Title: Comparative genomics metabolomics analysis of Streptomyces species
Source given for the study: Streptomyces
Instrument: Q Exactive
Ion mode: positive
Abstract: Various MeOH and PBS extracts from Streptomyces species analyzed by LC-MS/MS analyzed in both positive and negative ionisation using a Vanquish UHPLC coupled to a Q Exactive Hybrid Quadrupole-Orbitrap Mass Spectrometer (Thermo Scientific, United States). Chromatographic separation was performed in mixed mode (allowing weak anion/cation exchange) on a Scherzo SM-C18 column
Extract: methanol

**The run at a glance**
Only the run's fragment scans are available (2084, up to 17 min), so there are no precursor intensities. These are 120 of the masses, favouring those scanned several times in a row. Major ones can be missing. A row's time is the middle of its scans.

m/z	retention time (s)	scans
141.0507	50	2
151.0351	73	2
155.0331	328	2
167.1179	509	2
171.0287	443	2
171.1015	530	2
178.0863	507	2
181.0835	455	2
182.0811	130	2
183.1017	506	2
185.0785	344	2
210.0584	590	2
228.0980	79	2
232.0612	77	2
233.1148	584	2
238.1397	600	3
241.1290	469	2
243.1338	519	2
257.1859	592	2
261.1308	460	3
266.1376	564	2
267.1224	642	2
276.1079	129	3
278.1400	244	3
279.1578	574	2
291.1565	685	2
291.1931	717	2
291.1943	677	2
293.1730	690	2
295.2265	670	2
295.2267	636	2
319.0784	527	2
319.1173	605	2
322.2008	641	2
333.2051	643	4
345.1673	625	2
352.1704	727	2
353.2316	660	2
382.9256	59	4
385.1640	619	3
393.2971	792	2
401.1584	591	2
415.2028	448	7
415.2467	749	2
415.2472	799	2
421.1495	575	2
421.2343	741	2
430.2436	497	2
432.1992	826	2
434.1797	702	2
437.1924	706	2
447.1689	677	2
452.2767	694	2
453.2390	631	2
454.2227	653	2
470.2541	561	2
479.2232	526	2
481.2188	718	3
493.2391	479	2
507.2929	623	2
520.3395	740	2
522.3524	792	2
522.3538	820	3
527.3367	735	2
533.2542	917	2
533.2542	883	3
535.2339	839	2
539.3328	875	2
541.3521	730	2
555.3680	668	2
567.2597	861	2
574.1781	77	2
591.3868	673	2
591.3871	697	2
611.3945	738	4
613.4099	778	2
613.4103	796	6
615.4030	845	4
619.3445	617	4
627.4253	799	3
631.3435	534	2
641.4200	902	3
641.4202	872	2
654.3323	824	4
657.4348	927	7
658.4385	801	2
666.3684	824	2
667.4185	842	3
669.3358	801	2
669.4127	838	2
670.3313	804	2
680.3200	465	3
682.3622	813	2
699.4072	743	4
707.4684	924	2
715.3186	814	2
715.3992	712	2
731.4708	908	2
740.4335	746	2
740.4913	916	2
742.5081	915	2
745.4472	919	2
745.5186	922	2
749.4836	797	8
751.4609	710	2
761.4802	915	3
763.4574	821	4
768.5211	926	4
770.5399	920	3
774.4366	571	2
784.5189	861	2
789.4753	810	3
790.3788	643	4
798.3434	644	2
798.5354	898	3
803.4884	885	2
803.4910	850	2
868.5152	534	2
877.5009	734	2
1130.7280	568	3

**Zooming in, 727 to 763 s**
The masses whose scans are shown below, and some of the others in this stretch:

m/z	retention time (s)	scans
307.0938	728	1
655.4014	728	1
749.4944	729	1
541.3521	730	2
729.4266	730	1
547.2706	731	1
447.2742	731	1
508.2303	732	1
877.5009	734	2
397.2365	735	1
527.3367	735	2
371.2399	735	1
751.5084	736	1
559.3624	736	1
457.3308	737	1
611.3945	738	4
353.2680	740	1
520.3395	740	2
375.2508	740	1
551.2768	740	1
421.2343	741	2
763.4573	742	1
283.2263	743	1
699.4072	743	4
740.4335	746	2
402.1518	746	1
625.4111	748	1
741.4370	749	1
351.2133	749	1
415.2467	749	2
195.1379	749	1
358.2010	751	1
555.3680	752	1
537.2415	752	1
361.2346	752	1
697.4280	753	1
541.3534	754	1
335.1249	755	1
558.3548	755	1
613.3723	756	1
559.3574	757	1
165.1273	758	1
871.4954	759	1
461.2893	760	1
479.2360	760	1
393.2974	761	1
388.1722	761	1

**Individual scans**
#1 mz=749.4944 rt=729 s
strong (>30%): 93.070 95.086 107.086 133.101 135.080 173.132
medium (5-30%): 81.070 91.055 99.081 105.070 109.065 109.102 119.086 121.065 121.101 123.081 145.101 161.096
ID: Small ions: 173.132 C13H17+, 161.096 C11H13O+, 145.101 C11H13+, 135.080 C9H11O+, 133.101 C10H13+, 123.081 C8H11O+, 121.101 C9H13+, 121.065 C8H9O+, 119.086 C9H11+, 109.102 C8H13+, 109.065 C7H9O+, 107.086 C8H11+, 105.070 C8H9+, 99.081 C6H11O+, 95.086 C7H11+, 93.070 C7H9+, 91.055 C7H7+, 81.070 C6H9+. Often a marker: 91.055 (benzyl or tropylium); isomers are possible. Ranked ion formulas (unconfirmed): C41H69N2O10+ 0.34.

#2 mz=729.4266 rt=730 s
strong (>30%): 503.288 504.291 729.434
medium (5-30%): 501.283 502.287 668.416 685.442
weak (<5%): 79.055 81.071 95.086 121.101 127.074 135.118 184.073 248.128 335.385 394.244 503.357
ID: Best ion formula, uncertain: C38H62N2NaO10+. (p = 0.51).
Peaks: 79.055 C6H7+; 81.071 C6H9+; 95.086 C7H11+; 121.101 C9H13+; 127.074 C5H12NaO2+; 135.118 C10H15+; 394.244 C18H36NO8+; 503.288 C25H43O10+; 503.357 C25H52NaO8+; 668.416 C37H59NNaO8+ loss of CH3NO2; 685.442 C37H62N2NaO8+ loss of CO2; 729.434 precursor

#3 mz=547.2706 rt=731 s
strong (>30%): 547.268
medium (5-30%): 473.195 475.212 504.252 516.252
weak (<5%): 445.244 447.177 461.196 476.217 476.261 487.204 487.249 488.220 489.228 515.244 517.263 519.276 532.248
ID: Mass differences fit CO to 519.276.

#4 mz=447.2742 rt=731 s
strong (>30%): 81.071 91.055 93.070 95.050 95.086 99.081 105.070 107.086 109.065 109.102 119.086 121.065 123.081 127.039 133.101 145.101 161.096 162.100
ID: Best ion formula, uncertain: C26H39O6+. (p = 0.86).
Peaks: 81.071 C6H9+; 91.055 C7H7+; 93.070 C7H9+; 95.050 C6H7O+; 95.086 C7H11+; 99.081 C6H11O+; 105.070 C8H9+; 107.086 C8H11+; 109.065 C7H9O+; 109.102 C8H13+; 119.086 C9H11+; 121.065 C8H9O+; 123.081 C8H11O+; 127.039 C6H7O3+; 133.101 C10H13+; 145.101 C11H13+; 161.096 C11H13O+

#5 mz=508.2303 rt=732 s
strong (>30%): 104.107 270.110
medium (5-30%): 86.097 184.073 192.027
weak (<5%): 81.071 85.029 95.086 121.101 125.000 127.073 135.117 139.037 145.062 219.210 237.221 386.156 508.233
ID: Small ions: 104.107 C5H14NO+, 86.097 C5H12N+. Often a marker: 104.107 (choline); isomers are possible. Ranked ion formulas (unconfirmed): C27H35NNaO7+ 0.29.

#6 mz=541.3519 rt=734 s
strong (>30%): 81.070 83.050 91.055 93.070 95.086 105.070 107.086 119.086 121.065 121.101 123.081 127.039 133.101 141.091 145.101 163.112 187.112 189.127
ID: C33H49O6+; most likely C33H48O6 as [M+H]+. No structure assigned. (p = 0.74).
Candidates for C33H48O6 [M+H]+, with the chance of each: Leptomycin, CCC(C=CC1OC(=O)C=CC1C)=CC(C)CC=CC(C)=CC(C)C(=O)C(C)C(O)C(C)CC(C)=CC(=O)O: 19%; not listed: 81%
Peaks: 81.070 C6H9+; 83.050 C5H7O+; 91.055 C7H7+; 93.070 C7H9+; 95.086 C7H11+; 105.070 C8H9+; 107.086 C8H11+; 119.086 C9H11+; 121.065 C8H9O+; 121.101 C9H13+; 123.081 C8H11O+; 127.039 C6H7O3+; 133.101 C10H13+; 141.091 C8H13O2+; 145.101 C11H13+; 163.112 C11H15O+; 187.112 C13H15O+; 189.127 C13H17O+

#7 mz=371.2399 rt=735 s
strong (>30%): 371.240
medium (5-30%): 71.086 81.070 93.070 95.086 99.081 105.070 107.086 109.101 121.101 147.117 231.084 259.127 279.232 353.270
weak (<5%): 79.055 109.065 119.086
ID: Small ions: 147.117 C11H15+, 121.101 C9H13+, 119.086 C9H11+, 109.101 C8H13+, 109.065 C7H9O+, 107.086 C8H11+, 105.070 C8H9+, 99.081 C6H11O+, 95.086 C7H11+, 93.070 C7H9+, 81.070 C6H9+, 79.055 C6H7+, 71.086 C5H11+. Ranked ion formulas (unconfirmed): C18H36NaO6+ 0.08.

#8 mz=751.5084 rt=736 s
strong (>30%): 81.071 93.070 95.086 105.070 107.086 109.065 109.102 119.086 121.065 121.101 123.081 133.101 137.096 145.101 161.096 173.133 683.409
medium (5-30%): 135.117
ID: Small ions: 173.133 C13H17+, 161.096 C11H13O+, 145.101 C11H13+, 137.096 C9H13O+, 135.117 C10H15+, 133.101 C10H13+, 123.081 C8H11O+, 121.101 C9H13+, 121.065 C8H9O+, 119.086 C9H11+, 109.102 C8H13+, 109.065 C7H9O+, 107.086 C8H11+, 105.070 C8H9+, 95.086 C7H11+, 93.070 C7H9+, 81.071 C6H9+. Ranked ion formulas (unconfirmed): C53H67O3+ 0.36.

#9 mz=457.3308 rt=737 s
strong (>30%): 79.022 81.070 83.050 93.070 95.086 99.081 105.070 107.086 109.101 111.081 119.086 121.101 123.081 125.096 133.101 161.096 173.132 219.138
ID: C29H45O4+; most likely C29H44O4 as [M+H]+. No structure assigned. (p = 0.78).
Peaks: 81.070 C6H9+; 83.050 C5H7O+; 93.070 C7H9+; 95.086 C7H11+; 99.081 C6H11O+; 105.070 C8H9+; 107.086 C8H11+; 109.101 C8H13+; 111.081 C7H11O+; 119.086 C9H11+; 121.101 C9H13+; 123.081 C8H11O+; 125.096 C8H13O+; 133.101 C10H13+; 161.096 C11H13O+; 173.132 C13H17+; 219.138 C14H19O2+

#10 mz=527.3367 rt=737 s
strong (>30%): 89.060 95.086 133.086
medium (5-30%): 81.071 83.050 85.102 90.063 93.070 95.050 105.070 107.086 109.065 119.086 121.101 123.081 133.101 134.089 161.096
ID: Best ion formula, uncertain: C32H47O6+. (p = 0.78).
Peaks: 81.071 C6H9+; 83.050 C5H7O+; 85.102 C6H13+; 93.070 C7H9+; 95.050 C6H7O+; 95.086 C7H11+; 105.070 C8H9+; 107.086 C8H11+; 109.065 C7H9O+; 119.086 C9H11+; 121.101 C9H13+; 123.081 C8H11O+; 133.101 C10H13+; 161.096 C11H13O+

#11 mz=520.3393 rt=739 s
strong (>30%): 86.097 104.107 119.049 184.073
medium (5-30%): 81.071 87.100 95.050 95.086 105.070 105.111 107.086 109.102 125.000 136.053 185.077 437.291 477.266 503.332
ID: Fragments are those of a lysophosphatidylcholine. Mass fits LPC 18:2, C26H50NO7P, as [M+H]+.
Peaks: 81.071 C6H9+; 86.097 C5H12N+; 95.050 C6H7O+; 95.086 C7H11+; 104.107 C5H14NO+; 105.070 C8H9+; 107.086 C8H11+; 109.102 C8H13+; 119.049 C8H7O+; 125.000 C2H6O4P+; 184.073 C5H15NO4P+

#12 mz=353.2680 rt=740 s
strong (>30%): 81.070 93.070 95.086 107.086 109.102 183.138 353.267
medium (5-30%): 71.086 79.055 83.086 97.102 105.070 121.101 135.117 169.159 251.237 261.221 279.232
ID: C21H36O4, [M+H]+: MG 18:3 or an isomer (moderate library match). Compound class: monoacylglycerol.
Peaks: 79.055 C6H7+; 81.070 C6H9+; 83.086 C6H11+; 93.070 C7H9+; 95.086 C7H11+; 97.102 C7H13+; 105.070 C8H9+; 107.086 C8H11+; 109.102 C8H13+; 121.101 C9H13+; 135.117 C10H15+; 261.221 C18H29O+ loss of C3H8O3; 353.267 precursor

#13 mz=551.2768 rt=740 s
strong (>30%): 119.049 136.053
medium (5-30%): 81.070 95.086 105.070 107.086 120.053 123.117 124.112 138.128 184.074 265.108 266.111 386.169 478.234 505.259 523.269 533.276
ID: Small ions: 138.128 C9H16N+, 124.112 C8H14N+, 123.117 C9H15+, 107.086 C8H11+, 105.070 C8H9+, 95.086 C7H11+, 81.070 C6H9+.

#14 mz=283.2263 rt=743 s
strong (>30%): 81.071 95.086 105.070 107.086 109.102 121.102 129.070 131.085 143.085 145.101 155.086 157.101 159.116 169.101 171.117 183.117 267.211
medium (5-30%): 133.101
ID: Ranked ion formulas (unconfirmed): C17H31O3+ 0.60. Assuming C17H31O3+: assigned ions: 145.101 C11H13+, 143.085 C11H11+, 133.101 C10H13+, 131.085 C10H11+, 129.070 C10H9+, 121.102 C9H13+, 109.102 C8H13+, 107.086 C8H11+, 105.070 C8H9+, 95.086 C7H11+, 81.071 C6H9+.

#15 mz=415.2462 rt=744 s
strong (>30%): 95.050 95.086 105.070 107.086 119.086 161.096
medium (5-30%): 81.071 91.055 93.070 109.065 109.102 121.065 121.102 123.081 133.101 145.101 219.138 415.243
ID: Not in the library, but it fragments like Atranone B (COC1=C(C(C)C)C2CC=C(C)C3OC(C)(O)C4C(=O)OC(=C(C)CCC2(C)OC1=O)C34) offset by -31.9898 = -O2. So [M+H]+ of C25H34O5. The link is tentative.
Peaks: 81.071 C6H9+; 91.055 C7H7+; 93.070 C7H9+; 95.050 C6H7O+; 95.086 C7H11+; 105.070 C8H9+; 107.086 C8H11+; 109.065 C7H9O+; 109.102 C8H13+; 119.086 C9H11+; 121.065 C8H9O+; 121.102 C9H13+; 123.081 C8H11O+; 133.101 C10H13+; 145.101 C11H13+; 161.096 C11H13O+

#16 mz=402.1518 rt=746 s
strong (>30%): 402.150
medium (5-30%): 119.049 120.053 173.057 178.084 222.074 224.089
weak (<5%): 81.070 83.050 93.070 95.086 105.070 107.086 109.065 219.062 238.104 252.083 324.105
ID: Mass differences fit C6H6 to 324.105. Small ions: 109.065 C7H9O+, 107.086 C8H11+, 105.070 C8H9+, 95.086 C7H11+, 93.070 C7H9+, 83.050 C5H7O+, 81.070 C6H9+.

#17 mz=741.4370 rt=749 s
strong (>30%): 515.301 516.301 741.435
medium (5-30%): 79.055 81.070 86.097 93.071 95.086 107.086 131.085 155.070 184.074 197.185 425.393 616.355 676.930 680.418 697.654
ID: Small ions: 155.070 C8H11O3+, 107.086 C8H11+, 95.086 C7H11+, 86.097 C5H12N+, 81.070 C6H9+.

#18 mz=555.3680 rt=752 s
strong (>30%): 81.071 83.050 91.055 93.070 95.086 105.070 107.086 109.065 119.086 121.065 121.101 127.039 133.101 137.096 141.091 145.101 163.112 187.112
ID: The ion is C34H51O6+. (p = 0.96).
Peaks: 81.071 C6H9+; 83.050 C5H7O+; 91.055 C7H7+; 93.070 C7H9+; 95.086 C7H11+; 105.070 C8H9+; 107.086 C8H11+; 109.065 C7H9O+; 119.086 C9H11+; 121.065 C8H9O+; 121.101 C9H13+; 127.039 C6H7O3+; 133.101 C10H13+; 137.096 C9H13O+; 141.091 C8H13O2+; 145.101 C11H13+; 163.112 C11H15O+; 187.112 C13H15O+

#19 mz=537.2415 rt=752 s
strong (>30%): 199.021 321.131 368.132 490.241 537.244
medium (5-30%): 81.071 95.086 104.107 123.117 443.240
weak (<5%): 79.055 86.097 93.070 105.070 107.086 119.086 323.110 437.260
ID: Small ions: 123.117 C9H15+, 104.107 C5H14NO+, 95.086 C7H11+, 81.071 C6H9+. Ranked ion formulas (unconfirmed): C30H37N2O5S+ 0.27.

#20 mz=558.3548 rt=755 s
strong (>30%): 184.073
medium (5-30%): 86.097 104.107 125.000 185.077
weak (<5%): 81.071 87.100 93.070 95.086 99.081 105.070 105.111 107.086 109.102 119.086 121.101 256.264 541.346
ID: [M+H]+ of LPC 21:4, C29H52NO7P (rule-based lipid annotation).
Peaks: 86.097 C5H12N+; 104.107 C5H14NO+; 125.000 C2H6O4P+; 184.073 C5H15NO4P+

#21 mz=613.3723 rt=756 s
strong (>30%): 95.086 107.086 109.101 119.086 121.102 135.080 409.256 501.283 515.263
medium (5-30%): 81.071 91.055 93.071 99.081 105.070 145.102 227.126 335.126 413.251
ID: Small ions: 145.102 C11H13+, 121.102 C9H13+, 119.086 C9H11+, 109.101 C8H13+, 107.086 C8H11+, 105.070 C8H9+, 99.081 C6H11O+, 95.086 C7H11+, 91.055 C7H7+. Often a marker: 91.055 (benzyl or tropylium); isomers are possible.

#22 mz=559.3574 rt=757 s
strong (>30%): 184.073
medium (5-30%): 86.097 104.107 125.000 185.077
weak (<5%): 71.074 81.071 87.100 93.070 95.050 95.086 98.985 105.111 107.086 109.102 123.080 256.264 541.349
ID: Tentatively the lipid LPC 21:4 (C29H52NO7P, [M+H]+). The selected precursor is its M+1 isotope peak. (p = 0.74)

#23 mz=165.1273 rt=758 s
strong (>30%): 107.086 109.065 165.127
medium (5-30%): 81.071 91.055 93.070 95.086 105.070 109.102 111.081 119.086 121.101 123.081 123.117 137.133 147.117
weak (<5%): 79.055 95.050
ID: The ion is C11H17O+. (p = 1.00).
Peaks: 79.055 C6H7+ loss of C5H10O; 81.071 C6H9+ loss of C5H8O; 91.055 C7H7+ loss of C4H10O; 93.070 C7H9+ loss of C4H8O; 95.050 C6H7O+ loss of C5H10; 95.086 C7H11+ loss of C4H6O; 105.070 C8H9+ loss of C3H8O; 107.086 C8H11+ loss of C3H6O; 109.065 C7H9O+ loss of C4H8; 109.102 C8H13+ loss of C3H4O; 111.081 C7H11O+ loss of C4H6; 119.086 C9H11+ loss of C2H6O; 121.101 C9H13+ loss of C2H4O; 123.081 C8H11O+ loss of C3H6; 123.117 C9H15+ loss of C2H2O; 137.133 C10H17+ loss of CO; 147.117 C11H15+ loss of H2O; 165.127 precursor

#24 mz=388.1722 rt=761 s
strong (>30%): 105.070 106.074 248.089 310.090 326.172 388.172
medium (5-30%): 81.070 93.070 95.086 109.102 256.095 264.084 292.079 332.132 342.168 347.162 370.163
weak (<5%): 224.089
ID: C19H27NNaO6+; most likely C19H27NO6 as [M+Na]+. No structure assigned. A better scan would help confirm this. (p = 0.75).
Candidates for C19H27NO6 [M+Na]+, with the chance of each: Harzianic acid, CCCC=CC=CC(O)=C1C(=O)C(CC(O)(C(=O)O)C(C)C)N(C)C1=O: 32%; not listed: 68%
Peaks: 81.070 C6H9+; 93.070 C7H9+; 95.086 C7H11+; 105.070 C8H9+; 109.102 C8H13+; 224.089 C9H15NNaO4+; 248.089 C11H15NNaO4+; 256.095 C13H15NNaO3+; 264.084 C11H15NNaO5+; 326.172 C17H26O6+•; 342.168 C18H25NNaO4+ loss of CH2O2; 370.163 C19H25NNaO5+ loss of H2O; 388.172 precursor

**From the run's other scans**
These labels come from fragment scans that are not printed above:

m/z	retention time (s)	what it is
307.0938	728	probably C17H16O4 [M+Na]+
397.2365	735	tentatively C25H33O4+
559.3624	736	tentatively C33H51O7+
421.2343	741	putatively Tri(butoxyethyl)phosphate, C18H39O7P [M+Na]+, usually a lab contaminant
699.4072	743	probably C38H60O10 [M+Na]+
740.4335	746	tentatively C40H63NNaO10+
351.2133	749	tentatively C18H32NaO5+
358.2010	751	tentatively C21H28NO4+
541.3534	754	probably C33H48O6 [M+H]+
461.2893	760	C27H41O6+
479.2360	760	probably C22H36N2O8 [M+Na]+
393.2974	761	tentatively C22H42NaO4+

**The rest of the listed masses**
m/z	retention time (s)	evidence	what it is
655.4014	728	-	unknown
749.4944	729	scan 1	unknown
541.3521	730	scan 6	probably C33H48O6 [M+H]+
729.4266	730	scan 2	tentatively C38H62N2NaO10+
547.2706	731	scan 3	unknown
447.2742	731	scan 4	tentatively C26H39O6+
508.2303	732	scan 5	unknown
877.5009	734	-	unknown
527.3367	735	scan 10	tentatively C32H47O6+
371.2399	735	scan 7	unknown
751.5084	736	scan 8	unknown
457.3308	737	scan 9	probably C29H44O4 [M+H]+
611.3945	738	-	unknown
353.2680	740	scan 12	tentatively MG 18:3 or an isomer, C21H36O4 [M+H]+
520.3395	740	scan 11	LPC 18:2, C26H50NO7P [M+H]+
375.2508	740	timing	probably [M+Na]+ of the molecule that gives 353.2680 (tentatively MG 18:3 or an isomer)
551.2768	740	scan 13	unknown
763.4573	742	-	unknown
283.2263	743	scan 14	unknown
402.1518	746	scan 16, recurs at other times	unknown (perhaps background, or a peak's tail)
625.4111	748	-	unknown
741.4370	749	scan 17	unknown
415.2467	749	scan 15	probably C25H34O5 [M+H]+
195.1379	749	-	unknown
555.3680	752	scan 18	C34H51O6+
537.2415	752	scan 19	unknown
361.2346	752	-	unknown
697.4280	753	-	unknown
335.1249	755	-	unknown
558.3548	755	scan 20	LPC 21:4, C29H52NO7P [M+H]+
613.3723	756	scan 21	unknown
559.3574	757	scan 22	perhaps an isotope peak of C29H53NO7P+
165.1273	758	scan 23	C11H17O+
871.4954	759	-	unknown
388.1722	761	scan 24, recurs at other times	probably C19H27NO6 [M+Na]+ (perhaps background, or a peak's tail)

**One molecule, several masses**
- At 740 s, 2 masses probably come from one molecule, tentatively MG 18:3 or an isomer (C21H36O4): 353.2680 [M+H]+ and 375.2508 [M+Na]+.